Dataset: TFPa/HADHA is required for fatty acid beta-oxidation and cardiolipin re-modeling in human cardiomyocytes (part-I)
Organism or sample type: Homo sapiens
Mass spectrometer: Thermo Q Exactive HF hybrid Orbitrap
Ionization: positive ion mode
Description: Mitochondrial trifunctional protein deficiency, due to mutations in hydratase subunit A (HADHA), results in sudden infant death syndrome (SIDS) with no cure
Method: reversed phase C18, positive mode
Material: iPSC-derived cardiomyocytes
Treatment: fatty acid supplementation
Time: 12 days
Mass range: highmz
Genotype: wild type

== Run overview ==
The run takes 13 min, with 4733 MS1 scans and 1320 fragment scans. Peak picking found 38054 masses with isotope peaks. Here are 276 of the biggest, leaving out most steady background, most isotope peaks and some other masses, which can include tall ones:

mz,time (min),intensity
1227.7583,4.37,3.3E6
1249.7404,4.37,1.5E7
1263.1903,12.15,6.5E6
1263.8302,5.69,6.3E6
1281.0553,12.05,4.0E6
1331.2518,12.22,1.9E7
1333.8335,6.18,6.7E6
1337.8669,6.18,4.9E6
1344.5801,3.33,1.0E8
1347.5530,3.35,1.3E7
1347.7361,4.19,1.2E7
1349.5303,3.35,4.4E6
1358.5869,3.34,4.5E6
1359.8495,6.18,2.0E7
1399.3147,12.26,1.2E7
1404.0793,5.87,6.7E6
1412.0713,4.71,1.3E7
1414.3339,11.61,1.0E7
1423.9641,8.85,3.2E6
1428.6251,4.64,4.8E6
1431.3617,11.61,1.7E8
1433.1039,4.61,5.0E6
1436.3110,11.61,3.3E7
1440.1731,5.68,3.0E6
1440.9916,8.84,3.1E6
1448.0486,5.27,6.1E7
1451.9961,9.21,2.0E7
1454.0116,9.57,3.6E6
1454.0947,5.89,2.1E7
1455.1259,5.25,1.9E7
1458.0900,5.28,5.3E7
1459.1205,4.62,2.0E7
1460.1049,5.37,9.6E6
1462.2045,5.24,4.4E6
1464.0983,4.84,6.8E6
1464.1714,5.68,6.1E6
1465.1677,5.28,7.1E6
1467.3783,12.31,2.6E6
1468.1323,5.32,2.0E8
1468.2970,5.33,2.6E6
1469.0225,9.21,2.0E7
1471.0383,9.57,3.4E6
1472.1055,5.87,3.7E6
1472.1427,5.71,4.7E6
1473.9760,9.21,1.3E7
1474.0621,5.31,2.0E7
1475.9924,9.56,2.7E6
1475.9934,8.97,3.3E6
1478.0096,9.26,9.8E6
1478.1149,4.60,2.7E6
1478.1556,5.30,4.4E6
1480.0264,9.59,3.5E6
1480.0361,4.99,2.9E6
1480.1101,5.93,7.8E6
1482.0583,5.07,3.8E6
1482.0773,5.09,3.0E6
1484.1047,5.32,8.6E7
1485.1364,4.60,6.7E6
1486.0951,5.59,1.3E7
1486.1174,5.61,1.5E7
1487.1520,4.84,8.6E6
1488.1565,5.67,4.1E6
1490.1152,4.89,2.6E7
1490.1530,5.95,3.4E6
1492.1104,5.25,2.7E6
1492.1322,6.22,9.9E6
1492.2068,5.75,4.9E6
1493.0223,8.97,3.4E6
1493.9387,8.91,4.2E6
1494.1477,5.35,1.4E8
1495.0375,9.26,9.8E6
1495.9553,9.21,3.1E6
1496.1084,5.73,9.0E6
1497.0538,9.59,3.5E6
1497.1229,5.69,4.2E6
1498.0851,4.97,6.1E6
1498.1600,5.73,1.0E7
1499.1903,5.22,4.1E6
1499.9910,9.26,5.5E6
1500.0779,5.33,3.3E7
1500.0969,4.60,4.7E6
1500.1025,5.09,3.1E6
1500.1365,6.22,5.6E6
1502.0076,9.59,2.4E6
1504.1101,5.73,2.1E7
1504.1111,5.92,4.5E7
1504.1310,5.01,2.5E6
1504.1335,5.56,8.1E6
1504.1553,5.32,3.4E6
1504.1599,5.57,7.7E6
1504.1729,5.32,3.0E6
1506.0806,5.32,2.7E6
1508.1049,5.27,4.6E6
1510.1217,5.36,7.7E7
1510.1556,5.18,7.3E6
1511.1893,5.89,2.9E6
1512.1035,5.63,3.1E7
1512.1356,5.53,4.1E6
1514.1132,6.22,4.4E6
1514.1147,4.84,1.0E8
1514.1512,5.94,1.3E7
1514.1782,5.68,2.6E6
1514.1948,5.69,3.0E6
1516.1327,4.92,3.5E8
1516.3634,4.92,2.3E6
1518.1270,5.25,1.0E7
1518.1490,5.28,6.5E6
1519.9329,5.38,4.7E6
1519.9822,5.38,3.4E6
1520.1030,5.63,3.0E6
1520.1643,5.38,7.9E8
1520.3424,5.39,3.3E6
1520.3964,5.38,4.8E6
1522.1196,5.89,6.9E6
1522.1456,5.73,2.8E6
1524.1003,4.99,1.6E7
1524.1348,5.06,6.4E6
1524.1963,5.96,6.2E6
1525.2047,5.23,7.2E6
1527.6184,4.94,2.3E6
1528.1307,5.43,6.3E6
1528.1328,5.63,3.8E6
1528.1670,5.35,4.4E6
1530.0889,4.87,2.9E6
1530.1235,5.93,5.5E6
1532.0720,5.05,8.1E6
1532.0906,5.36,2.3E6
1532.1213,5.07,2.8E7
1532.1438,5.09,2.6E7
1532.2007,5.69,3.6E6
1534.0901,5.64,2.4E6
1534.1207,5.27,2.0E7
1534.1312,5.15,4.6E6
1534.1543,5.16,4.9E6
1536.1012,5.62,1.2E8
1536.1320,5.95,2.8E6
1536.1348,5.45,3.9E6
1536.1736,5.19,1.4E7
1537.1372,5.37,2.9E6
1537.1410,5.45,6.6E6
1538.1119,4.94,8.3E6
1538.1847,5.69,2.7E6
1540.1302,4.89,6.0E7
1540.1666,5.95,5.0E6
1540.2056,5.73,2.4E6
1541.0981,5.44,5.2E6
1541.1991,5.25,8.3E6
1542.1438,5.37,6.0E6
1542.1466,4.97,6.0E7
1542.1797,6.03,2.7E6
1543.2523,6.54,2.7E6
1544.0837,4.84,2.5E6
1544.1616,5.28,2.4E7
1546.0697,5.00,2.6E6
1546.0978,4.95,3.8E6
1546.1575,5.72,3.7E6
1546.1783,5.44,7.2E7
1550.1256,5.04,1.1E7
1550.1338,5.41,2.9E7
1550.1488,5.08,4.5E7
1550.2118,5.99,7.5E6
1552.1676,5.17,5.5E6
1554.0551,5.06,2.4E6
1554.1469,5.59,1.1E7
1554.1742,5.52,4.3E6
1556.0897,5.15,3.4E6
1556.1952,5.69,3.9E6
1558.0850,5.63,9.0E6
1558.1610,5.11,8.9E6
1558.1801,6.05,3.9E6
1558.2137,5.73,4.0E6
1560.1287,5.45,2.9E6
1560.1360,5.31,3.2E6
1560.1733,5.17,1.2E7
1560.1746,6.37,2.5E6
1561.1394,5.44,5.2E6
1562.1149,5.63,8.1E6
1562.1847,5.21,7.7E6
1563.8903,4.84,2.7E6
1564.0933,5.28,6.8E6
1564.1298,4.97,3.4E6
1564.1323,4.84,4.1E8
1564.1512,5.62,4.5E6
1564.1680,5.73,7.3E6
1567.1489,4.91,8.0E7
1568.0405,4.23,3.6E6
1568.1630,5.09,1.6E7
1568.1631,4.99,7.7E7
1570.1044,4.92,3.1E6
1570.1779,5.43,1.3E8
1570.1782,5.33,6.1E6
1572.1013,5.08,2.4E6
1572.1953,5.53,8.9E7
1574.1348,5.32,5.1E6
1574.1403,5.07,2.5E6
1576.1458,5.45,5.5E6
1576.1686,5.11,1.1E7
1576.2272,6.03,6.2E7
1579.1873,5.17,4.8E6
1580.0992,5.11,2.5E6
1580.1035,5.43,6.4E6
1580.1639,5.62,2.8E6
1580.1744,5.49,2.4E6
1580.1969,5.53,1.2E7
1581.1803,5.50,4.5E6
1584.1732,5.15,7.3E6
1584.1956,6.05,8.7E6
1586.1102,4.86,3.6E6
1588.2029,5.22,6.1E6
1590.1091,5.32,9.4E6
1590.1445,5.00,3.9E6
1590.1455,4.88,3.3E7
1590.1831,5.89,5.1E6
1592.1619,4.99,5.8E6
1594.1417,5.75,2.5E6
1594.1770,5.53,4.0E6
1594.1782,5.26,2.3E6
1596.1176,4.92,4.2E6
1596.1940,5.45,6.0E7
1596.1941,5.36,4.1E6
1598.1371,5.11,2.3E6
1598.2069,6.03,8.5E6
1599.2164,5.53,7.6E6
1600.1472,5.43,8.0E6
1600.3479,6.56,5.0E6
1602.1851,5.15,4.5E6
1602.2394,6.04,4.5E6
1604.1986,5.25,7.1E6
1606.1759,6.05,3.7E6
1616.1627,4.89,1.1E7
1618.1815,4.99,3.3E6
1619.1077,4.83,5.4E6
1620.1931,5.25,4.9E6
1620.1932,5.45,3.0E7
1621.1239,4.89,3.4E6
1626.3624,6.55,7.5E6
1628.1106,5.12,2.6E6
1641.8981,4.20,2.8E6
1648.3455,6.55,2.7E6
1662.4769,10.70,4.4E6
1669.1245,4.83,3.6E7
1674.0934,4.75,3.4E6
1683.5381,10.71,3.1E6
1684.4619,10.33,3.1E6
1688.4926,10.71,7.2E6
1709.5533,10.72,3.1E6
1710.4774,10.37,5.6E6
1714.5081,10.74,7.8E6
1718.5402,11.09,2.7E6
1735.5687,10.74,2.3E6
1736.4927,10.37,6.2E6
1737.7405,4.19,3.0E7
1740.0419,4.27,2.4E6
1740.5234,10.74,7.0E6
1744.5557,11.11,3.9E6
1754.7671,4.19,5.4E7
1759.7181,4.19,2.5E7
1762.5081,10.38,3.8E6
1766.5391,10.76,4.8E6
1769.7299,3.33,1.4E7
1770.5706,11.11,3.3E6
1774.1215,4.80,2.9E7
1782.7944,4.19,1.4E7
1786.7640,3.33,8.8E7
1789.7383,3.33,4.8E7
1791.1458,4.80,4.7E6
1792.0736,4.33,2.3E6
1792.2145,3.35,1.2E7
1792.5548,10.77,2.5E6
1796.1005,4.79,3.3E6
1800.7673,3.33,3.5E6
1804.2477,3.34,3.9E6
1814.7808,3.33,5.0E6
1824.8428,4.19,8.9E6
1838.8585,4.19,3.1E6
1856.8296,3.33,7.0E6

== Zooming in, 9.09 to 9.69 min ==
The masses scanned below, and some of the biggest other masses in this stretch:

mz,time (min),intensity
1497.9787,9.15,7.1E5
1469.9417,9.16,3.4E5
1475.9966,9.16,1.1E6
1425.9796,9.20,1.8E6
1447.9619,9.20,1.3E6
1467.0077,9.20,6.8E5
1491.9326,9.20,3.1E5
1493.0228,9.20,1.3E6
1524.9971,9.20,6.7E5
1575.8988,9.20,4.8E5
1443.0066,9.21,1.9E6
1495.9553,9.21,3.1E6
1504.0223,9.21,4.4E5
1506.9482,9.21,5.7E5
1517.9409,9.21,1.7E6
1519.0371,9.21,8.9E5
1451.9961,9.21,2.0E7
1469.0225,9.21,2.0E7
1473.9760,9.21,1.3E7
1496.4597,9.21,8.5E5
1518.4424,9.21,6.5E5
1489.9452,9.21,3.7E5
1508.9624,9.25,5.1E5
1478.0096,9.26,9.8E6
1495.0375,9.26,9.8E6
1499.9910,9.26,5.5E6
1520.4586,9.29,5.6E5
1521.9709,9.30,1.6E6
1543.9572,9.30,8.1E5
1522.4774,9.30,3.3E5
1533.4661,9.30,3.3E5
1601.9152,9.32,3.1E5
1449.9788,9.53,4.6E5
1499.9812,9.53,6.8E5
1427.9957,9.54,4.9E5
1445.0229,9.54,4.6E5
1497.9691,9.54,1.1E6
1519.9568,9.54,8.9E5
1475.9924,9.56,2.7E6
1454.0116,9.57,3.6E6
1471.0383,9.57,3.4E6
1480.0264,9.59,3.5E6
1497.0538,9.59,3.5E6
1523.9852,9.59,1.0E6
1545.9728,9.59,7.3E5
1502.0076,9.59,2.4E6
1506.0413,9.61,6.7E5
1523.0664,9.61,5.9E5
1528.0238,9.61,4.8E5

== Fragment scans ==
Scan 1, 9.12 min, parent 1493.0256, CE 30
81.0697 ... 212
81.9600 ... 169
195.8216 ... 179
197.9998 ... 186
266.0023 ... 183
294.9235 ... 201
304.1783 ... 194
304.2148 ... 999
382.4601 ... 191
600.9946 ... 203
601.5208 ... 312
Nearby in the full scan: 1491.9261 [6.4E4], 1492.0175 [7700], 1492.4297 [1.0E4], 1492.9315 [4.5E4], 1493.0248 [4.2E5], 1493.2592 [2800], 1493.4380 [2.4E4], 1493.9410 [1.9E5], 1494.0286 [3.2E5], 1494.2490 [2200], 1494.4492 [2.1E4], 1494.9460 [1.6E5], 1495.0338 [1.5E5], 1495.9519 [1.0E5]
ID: Tentatively the lipid CL 74:9 (C83H144O17P2, [M+NH4]+). A better scan would help confirm this.
Peak assignments: 81.0697 C6H9+

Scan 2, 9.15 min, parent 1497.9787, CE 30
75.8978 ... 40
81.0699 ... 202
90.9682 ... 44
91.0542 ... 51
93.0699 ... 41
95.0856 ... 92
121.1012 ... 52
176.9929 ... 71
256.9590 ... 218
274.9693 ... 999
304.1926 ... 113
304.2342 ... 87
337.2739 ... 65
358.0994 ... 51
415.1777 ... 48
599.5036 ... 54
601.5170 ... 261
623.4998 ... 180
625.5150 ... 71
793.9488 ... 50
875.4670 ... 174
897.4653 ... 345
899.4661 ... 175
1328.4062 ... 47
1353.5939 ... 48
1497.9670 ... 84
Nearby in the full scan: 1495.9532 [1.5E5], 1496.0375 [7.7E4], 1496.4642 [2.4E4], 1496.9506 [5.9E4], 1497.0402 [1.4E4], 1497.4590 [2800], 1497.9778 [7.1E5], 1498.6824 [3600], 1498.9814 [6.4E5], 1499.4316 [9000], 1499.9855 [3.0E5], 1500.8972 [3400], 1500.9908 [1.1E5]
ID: Tentative composition C83H144NaO17P2+.
Peak assignments: 81.0699 C6H9+; 91.0542 C7H7+; 93.0699 C7H9+; 95.0856 C7H11+; 121.1012 C9H13+; 176.9929 C3H7NaO5P+; 256.9590 C3H8NaO8P2+; 274.9693 C3H10NaO9P2+; 337.2739 C21H37O3+; 1497.9670 C83H144NaO17P2+ precursor

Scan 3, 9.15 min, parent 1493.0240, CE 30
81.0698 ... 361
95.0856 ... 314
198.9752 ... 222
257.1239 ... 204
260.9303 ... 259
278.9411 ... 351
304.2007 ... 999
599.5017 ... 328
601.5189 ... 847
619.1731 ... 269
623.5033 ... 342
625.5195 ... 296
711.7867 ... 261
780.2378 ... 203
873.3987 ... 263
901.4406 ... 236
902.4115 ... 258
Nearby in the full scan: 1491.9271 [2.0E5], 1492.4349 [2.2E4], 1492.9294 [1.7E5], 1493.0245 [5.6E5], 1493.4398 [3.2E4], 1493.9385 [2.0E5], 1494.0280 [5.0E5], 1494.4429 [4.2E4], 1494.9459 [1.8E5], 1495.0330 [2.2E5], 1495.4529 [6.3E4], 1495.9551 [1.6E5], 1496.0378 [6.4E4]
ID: Tentative composition C83H148NO17P2+.

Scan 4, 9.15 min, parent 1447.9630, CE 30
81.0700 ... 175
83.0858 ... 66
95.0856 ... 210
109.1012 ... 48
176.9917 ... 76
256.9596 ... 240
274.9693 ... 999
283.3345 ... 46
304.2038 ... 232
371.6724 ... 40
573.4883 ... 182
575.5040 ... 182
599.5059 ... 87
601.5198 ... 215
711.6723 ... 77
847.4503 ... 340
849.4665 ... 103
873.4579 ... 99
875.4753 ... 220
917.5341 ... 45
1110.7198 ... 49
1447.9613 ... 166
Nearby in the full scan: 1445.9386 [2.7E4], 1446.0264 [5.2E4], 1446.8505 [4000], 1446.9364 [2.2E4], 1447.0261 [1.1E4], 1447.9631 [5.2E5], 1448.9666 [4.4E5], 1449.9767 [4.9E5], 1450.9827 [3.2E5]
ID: Tentative composition C79H142NaO17P2+.
Peak assignments: 81.0700 C6H9+; 83.0858 C6H11+; 95.0856 C7H11+; 109.1012 C8H13+; 176.9917 C3H7NaO5P+; 256.9596 C3H8NaO8P2+; 274.9693 C3H10NaO9P2+; 283.3345 C20H43+; 304.2038 C19H28O3+•; 1447.9613 C79H142NaO17P2+ precursor

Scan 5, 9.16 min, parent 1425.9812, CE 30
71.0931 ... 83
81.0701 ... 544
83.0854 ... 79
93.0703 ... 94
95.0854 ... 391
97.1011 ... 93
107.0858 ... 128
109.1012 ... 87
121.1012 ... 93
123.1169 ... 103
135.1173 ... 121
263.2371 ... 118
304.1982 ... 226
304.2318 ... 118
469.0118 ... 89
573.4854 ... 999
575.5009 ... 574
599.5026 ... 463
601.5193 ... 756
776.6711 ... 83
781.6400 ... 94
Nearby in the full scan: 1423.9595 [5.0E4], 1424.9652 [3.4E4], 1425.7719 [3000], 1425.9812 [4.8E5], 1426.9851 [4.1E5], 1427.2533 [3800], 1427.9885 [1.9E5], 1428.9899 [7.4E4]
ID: Elutes with scan 4, and the two masses fit one molecule, C79H142O17P2, as [M+Na]+ there and [M+H]+ here. The ion is then C79H143O17P2+.

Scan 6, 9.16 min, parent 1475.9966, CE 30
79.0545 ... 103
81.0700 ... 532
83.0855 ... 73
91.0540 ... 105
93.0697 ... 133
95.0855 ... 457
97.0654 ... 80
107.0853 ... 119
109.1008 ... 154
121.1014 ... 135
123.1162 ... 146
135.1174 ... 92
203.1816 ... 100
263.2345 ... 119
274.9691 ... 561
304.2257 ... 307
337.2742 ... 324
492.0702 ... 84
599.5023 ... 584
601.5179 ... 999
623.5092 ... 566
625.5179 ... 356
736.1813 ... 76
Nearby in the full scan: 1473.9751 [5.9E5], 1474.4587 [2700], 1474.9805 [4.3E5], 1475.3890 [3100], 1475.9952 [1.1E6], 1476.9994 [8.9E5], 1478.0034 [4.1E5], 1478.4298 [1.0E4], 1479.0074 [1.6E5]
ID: Tentative composition C83H145O17P2+. A better scan would help confirm this.

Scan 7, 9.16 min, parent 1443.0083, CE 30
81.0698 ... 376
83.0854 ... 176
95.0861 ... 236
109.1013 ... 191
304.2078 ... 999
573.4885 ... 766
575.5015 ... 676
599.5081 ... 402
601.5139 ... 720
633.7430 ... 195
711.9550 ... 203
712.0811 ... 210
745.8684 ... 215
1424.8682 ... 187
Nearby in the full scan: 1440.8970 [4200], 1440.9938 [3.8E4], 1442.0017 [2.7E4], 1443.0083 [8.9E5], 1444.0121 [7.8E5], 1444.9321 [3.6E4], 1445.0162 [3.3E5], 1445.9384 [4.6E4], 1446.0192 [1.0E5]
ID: Appears at about the same time as scan 4, and together they fit one molecule, C79H142O17P2, as [M+Na]+ there and [M+NH4]+ here. That would make the ion C79H146NO17P2+.

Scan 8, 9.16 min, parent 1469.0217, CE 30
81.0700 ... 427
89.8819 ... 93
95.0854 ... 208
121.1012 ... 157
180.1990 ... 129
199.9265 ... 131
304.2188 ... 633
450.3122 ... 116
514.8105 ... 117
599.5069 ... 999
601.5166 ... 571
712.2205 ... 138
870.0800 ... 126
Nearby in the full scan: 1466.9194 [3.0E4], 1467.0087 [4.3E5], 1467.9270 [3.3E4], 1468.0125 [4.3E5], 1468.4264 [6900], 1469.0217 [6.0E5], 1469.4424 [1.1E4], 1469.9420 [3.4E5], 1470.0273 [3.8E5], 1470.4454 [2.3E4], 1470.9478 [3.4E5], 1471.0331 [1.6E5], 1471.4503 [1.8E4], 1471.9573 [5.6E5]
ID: Tentative composition C81H148NO17P2+. Much of the strong signal is not assigned to this ion.

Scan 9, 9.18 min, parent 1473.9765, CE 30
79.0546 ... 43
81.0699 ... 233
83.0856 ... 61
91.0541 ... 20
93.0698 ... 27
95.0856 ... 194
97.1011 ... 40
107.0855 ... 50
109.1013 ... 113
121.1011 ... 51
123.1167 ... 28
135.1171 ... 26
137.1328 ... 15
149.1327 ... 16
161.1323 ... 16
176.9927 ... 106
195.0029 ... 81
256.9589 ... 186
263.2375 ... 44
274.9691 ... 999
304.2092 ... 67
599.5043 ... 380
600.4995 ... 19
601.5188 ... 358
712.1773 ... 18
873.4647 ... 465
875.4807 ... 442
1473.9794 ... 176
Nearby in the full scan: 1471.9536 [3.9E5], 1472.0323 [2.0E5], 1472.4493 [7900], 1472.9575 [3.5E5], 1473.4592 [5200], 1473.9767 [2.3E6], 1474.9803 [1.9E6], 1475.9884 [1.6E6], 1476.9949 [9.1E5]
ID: Comes out with scan 8, and together they fit one molecule, C81H144O17P2, as [M+NH4]+ there and [M+Na]+ here. Probably CL 72:7, C81H144O17P2, as [M+Na]+.
Peak assignments: 79.0546 C6H7+; 81.0699 C6H9+; 83.0856 C6H11+; 95.0856 C7H11+; 107.0855 C8H11+; 109.1013 C8H13+; 121.1011 C9H13+; 176.9927 C3H7NaO5P+; 195.0029 C3H9NaO6P+; 256.9589 C3H8NaO8P2+; 263.2375 C18H31O+; 274.9691 C3H10NaO9P2+; 1473.9794 C81H144NaO17P2+ precursor

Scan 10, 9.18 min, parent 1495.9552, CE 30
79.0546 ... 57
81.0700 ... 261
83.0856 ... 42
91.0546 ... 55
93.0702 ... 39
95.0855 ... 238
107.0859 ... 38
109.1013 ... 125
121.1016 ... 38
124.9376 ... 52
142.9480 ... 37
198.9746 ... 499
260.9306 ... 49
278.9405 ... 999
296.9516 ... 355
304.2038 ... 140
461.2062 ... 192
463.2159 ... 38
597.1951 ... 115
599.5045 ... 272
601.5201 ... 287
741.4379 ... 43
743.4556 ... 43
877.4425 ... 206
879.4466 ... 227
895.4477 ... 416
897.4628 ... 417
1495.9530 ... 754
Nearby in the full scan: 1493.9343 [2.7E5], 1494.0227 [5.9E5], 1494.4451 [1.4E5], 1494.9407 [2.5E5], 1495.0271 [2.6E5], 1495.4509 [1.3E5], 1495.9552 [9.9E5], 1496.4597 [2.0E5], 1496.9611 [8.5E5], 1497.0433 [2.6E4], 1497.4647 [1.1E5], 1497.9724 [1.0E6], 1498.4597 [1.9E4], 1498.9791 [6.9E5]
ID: Comes out with scan 9, and the two masses fit one molecule, C81H144O17P2, as [M+Na]+ there and [M+2Na-H]+ here. From this scan alone: Low-mass fragments fit 109.1013 C8H13+, 95.0855 C7H11+, 91.0546 C7H7+, 81.0700 C6H9+, 79.0546 C6H7+. No confident formula. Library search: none.

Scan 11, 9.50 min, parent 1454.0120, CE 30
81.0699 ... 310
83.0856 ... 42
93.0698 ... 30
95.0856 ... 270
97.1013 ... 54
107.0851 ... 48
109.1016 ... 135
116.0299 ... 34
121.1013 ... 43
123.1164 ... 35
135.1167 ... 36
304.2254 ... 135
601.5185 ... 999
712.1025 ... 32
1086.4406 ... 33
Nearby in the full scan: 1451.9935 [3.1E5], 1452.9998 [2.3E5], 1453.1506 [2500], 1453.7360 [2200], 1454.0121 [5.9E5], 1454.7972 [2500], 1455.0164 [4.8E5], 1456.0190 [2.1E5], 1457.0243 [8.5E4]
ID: Ion formula C81H147O17P2+; adduct and structure open. Much of the strong signal is not assigned to this ion.

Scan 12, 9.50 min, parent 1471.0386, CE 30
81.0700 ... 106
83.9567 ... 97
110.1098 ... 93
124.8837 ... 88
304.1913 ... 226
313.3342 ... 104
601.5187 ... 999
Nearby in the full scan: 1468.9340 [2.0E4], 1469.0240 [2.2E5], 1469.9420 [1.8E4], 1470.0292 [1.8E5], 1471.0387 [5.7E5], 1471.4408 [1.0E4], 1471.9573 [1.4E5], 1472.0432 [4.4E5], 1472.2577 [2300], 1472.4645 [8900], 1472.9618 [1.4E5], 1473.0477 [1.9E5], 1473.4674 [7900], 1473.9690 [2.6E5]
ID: Comes out with scan 11, and the two masses fit one molecule, C81H146O17P2, as [M+H]+ there and [M+NH4]+ here. The ion is then C81H150NO17P2+.

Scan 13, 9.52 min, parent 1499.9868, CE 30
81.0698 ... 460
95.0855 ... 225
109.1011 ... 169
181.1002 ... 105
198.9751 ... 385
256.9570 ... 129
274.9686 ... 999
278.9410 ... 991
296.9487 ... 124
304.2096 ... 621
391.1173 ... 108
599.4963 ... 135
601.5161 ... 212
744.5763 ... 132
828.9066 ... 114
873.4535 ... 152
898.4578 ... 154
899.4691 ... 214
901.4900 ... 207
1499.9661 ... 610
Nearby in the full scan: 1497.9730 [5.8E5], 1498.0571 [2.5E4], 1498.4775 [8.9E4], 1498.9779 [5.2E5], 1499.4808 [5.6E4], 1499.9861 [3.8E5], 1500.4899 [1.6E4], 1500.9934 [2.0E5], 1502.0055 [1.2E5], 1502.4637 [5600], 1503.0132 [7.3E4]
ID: Tentative composition C83H146NaO17P2+. This ion alone may not settle the call.

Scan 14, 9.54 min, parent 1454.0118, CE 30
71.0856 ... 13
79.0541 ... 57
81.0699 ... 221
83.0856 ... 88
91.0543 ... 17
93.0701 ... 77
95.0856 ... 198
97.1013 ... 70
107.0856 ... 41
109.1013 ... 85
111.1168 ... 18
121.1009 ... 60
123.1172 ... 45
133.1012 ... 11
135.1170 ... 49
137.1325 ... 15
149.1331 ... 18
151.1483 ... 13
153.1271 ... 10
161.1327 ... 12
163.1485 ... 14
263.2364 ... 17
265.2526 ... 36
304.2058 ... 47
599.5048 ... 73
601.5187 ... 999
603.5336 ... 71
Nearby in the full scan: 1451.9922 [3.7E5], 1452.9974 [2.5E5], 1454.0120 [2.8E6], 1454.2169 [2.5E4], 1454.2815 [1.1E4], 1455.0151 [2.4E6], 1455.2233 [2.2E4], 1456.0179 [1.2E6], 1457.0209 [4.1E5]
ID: Ion formula C81H147O17P2+; adduct and structure open. Much of the strong signal is not assigned to this ion.

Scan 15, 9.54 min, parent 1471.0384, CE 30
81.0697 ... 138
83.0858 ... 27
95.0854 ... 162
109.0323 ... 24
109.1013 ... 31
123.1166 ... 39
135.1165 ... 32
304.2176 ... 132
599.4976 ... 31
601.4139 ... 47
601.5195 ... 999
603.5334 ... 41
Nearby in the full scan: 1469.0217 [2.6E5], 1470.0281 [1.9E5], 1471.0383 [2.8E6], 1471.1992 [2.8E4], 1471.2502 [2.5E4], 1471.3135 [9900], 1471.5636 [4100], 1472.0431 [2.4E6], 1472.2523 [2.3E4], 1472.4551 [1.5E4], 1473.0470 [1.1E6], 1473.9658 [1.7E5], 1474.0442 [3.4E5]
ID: Appears at about the same time as scan 11, and together they fit one molecule, C81H146O17P2, as [M+H]+ there and [M+NH4]+ here. The ion is then C81H150NO17P2+.

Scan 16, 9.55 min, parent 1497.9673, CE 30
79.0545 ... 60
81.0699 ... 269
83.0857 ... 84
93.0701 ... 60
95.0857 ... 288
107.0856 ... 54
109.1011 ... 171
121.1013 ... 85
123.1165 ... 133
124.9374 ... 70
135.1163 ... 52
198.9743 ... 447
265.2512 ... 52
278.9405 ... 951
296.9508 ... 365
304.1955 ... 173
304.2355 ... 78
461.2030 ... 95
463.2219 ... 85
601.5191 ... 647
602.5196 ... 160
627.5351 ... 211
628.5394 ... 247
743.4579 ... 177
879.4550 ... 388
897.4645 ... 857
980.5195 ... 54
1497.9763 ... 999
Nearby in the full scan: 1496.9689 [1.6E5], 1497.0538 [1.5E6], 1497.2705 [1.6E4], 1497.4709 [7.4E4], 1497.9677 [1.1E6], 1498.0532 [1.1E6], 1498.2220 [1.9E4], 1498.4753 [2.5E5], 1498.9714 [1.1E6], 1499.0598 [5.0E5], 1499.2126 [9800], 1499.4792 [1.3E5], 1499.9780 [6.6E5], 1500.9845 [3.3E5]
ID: Low-mass fragments fit 135.1163 C10H15+, 123.1165 C9H15+, 121.1013 C9H13+, 109.1011 C8H13+, 107.0856 C8H11+, 95.0857 C7H11+, 93.0701 C7H9+, 83.0857 C6H11+, 81.0699 C6H9+, 79.0545 C6H7+. No confident formula. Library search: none. The spectrum may be mixed.

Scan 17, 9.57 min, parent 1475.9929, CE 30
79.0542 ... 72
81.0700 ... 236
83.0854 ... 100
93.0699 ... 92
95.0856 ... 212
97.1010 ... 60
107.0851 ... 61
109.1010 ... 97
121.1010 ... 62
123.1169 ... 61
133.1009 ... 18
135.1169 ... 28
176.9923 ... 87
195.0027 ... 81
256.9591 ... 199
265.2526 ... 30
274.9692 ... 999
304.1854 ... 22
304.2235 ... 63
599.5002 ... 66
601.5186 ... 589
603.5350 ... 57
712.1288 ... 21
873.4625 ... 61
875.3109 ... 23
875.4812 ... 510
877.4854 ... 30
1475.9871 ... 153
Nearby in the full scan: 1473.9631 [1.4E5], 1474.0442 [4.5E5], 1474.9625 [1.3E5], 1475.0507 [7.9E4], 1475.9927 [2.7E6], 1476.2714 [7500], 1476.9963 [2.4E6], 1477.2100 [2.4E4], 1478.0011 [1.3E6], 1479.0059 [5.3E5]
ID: Appears at about the same time as scan 11, and the two masses fit one molecule, C81H146O17P2, as [M+H]+ there and [M+Na]+ here. That would make the ion C81H146NaO17P2+.
Peak assignments: 79.0542 C6H7+; 81.0700 C6H9+; 83.0854 C6H11+; 93.0699 C7H9+; 95.0856 C7H11+; 97.1010 C7H13+; 107.0851 C8H11+; 109.1010 C8H13+; 121.1010 C9H13+; 123.1169 C9H15+; 176.9923 C3H7NaO5P+; 195.0027 C3H9NaO6P+; 256.9591 C3H8NaO8P2+; 274.9692 C3H10NaO9P2+; 1475.9871 C81H146NaO17P2+ precursor

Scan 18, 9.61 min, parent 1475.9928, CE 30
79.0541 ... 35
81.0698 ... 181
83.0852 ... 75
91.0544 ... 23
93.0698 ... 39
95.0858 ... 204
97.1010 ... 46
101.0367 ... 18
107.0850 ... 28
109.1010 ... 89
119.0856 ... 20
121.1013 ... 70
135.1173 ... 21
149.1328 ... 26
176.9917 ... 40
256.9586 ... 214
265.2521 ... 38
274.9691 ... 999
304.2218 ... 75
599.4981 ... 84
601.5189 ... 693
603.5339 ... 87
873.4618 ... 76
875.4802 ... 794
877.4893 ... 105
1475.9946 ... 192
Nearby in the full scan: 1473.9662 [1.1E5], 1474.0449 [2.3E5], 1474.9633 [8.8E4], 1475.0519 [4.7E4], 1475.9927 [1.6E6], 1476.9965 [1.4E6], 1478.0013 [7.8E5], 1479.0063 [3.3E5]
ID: Appears at about the same time as scan 11, and the two masses fit one molecule, C81H146O17P2, as [M+H]+ there and [M+Na]+ here. So this ion is probably C81H146NaO17P2+.
Peak assignments: 81.0698 C6H9+; 83.0852 C6H11+; 95.0858 C7H11+; 97.1010 C7H13+; 109.1010 C8H13+; 121.1013 C9H13+; 256.9586 C3H8NaO8P2+; 274.9691 C3H10NaO9P2+; 1475.9946 C81H146NaO17P2+ precursor

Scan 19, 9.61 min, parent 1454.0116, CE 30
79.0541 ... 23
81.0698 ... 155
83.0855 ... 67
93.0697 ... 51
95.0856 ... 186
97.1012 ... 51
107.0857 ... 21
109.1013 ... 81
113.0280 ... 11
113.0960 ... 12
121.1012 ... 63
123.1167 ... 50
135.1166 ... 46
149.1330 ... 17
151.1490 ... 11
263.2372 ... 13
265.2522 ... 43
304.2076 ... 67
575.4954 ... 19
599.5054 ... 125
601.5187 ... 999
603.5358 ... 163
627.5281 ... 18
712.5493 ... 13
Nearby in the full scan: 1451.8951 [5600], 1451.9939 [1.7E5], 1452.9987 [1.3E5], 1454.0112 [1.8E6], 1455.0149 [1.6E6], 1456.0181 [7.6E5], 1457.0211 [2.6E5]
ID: Ion formula C81H147O17P2+; adduct and structure open. Much of the strong signal is not assigned to this ion.

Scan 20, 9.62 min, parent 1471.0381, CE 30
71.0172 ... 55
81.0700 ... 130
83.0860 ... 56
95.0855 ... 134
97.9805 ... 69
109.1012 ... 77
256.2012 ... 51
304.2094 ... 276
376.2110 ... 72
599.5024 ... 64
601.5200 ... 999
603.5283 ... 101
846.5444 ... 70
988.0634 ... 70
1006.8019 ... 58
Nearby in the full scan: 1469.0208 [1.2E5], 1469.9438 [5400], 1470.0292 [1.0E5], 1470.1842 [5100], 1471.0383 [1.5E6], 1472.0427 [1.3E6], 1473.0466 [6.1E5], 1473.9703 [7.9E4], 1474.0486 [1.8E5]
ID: Elutes with scan 11, and together they fit one molecule, C81H146O17P2, as [M+H]+ there and [M+NH4]+ here. The ion is then C81H150NO17P2+.

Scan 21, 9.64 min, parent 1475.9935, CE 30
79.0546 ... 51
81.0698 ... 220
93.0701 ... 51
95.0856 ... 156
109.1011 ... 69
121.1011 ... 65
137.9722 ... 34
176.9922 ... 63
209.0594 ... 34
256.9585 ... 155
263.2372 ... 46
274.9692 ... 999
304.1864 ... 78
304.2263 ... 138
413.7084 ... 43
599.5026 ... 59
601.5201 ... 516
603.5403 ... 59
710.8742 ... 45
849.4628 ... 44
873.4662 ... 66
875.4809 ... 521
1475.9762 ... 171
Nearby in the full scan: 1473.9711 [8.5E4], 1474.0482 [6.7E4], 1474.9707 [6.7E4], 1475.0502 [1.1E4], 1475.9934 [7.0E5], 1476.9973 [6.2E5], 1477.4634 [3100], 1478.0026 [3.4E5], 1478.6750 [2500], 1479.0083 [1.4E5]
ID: Appears at about the same time as scan 11, and together they fit one molecule, C81H146O17P2, as [M+H]+ there and [M+Na]+ here. Tentatively the lipid CL 72:6 (C81H146O17P2, [M+Na]+).
Peak assignments: 79.0546 C6H7+; 81.0698 C6H9+; 93.0701 C7H9+; 95.0856 C7H11+; 109.1011 C8H13+; 121.1011 C9H13+; 176.9922 C3H7NaO5P+; 256.9585 C3H8NaO8P2+; 263.2372 C18H31O+; 274.9692 C3H10NaO9P2+; 1475.9762 C81H146NaO17P2+ precursor

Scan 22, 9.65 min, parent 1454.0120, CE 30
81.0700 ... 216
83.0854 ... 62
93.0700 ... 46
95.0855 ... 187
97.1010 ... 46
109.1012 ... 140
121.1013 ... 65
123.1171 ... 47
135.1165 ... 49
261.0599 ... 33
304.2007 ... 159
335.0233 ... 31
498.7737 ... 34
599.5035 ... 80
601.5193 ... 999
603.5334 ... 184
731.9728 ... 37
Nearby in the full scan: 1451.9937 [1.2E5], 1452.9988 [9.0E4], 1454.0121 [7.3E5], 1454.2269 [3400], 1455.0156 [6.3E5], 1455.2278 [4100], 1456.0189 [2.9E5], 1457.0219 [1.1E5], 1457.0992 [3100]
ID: Elutes with scan 21, and together they fit one molecule, C81H146O17P2, as [M+Na]+ there and [M+H]+ here. That would make the ion C81H147O17P2+.

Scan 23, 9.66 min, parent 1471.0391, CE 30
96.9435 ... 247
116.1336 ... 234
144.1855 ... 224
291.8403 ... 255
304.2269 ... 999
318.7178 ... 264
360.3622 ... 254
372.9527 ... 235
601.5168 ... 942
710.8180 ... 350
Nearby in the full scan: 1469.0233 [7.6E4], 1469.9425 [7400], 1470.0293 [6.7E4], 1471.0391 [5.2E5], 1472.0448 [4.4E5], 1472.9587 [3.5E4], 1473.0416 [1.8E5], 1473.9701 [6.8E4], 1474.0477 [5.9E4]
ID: Elutes with scan 21, and the two masses fit one molecule, C81H146O17P2, as [M+Na]+ there and [M+NH4]+ here. That would make the ion C81H150NO17P2+.

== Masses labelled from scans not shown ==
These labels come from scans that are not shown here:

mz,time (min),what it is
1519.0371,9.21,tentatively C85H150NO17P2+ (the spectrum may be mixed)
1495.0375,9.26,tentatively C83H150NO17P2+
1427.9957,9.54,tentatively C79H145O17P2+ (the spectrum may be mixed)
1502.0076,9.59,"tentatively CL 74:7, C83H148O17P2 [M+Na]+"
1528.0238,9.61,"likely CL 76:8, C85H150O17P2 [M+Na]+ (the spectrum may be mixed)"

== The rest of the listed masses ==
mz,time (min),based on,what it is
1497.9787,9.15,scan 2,tentatively C83H144NaO17P2+
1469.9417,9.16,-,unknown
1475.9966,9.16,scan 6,tentatively C83H145O17P2+
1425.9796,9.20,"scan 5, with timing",probably [M+H]+ of the molecule that gives 1443.0066 (C79H142O17P2)
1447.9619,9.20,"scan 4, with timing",probably [M+Na]+ of the molecule that gives 1443.0066 (C79H142O17P2)
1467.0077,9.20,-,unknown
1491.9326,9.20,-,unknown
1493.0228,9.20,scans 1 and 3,"tentatively CL 74:9, C83H144O17P2 [M+NH4]+"
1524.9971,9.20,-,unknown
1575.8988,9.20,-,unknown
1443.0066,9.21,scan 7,"probably C79H146NO17P2+ (the spectrum may be mixed), which with 1425.9796 and 1447.9619 fits [M+NH4]+ of C79H142O17P2"
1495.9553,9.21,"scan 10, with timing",probably [M+2Na-H]+ of the molecule that gives 1473.9760 (likely CL 72:7)
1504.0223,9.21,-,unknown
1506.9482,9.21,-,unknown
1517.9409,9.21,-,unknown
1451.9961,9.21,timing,probably [M+H]+ of the molecule that gives 1473.9760 (likely CL 72:7)
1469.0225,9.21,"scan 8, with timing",probably [M+NH4]+ of the molecule that gives 1473.9760 (likely CL 72:7)
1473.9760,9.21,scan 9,"likely CL 72:7, C81H144O17P2 [M+Na]+"
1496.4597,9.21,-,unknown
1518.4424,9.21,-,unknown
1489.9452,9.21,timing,probably [M+K]+ of the molecule that gives 1473.9760 (likely CL 72:7)
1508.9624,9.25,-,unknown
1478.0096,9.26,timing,probably [M+H]+ of the molecule that gives 1495.0375 (tentatively C83H146O17P2)
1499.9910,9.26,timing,probably [M+Na]+ of the molecule that gives 1495.0375 (tentatively C83H146O17P2)
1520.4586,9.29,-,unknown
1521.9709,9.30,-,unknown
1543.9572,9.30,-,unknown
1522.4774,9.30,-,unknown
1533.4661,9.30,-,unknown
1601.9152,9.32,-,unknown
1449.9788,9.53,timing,probably [M+Na]+ of the molecule that gives 1427.9957 (tentatively C79H144O17P2)
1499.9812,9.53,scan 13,tentatively C83H146NaO17P2+
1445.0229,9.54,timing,probably [M+NH4]+ of the molecule that gives 1427.9957 (tentatively C79H144O17P2)
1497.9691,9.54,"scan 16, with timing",probably [M+2Na-H]+ of the molecule that gives 1475.9924 (tentatively CL 72:6)
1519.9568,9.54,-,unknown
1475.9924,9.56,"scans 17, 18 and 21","tentatively CL 72:6, C81H146O17P2 [M+Na]+"
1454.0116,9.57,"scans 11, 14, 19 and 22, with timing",probably [M+H]+ of the molecule that gives 1475.9924 (tentatively CL 72:6)
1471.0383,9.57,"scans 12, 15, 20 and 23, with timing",probably [M+NH4]+ of the molecule that gives 1475.9924 (tentatively CL 72:6)
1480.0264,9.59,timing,probably [M+H]+ of the molecule that gives 1502.0076 (tentatively CL 74:7)
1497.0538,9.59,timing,probably [M+NH4]+ of the molecule that gives 1502.0076 (tentatively CL 74:7)
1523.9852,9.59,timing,probably [M+2Na-H]+ of the molecule that gives 1502.0076 (tentatively CL 74:7)
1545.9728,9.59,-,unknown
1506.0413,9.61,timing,probably [M+H]+ of the molecule that gives 1528.0238 (likely CL 76:8)
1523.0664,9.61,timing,probably [M+NH4]+ of the molecule that gives 1528.0238 (likely CL 76:8)

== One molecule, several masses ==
- At 9.21 min, 3 masses probably come from one molecule, C79H142O17P2: 1443.0066 [M+NH4]+, 1425.9796 [M+H]+ and 1447.9619 [M+Na]+.
- At 9.21 min, 5 masses probably come from one molecule, likely CL 72:7 (C81H144O17P2): 1473.9760 [M+Na]+, 1451.9961 [M+H]+, 1469.0225 [M+NH4]+, 1489.9452 [M+K]+ and 1495.9553 [M+2Na-H]+.
- At 9.26 min, 3 masses probably come from one molecule, C83H146O17P2: 1495.0375 [M+NH4]+, 1478.0096 [M+H]+ and 1499.9910 [M+Na]+.
- At 9.54 min, 3 masses probably come from one molecule, C79H144O17P2: 1427.9957 [M+H]+, 1449.9788 [M+Na]+ and 1445.0229 [M+NH4]+.
- At 9.56 min, 4 masses probably come from one molecule, tentatively CL 72:6 (C81H146O17P2): 1475.9924 [M+Na]+, 1454.0116 [M+H]+, 1471.0383 [M+NH4]+ and 1497.9691 [M+2Na-H]+.
- At 9.59 min, 4 masses probably come from one molecule, tentatively CL 74:7 (C83H148O17P2): 1502.0076 [M+Na]+, 1480.0264 [M+H]+, 1497.0538 [M+NH4]+ and 1523.9852 [M+2Na-H]+.
- At 9.61 min, 3 masses probably come from one molecule, likely CL 76:8 (C85H150O17P2): 1528.0238 [M+Na]+, 1506.0413 [M+H]+ and 1523.0664 [M+NH4]+.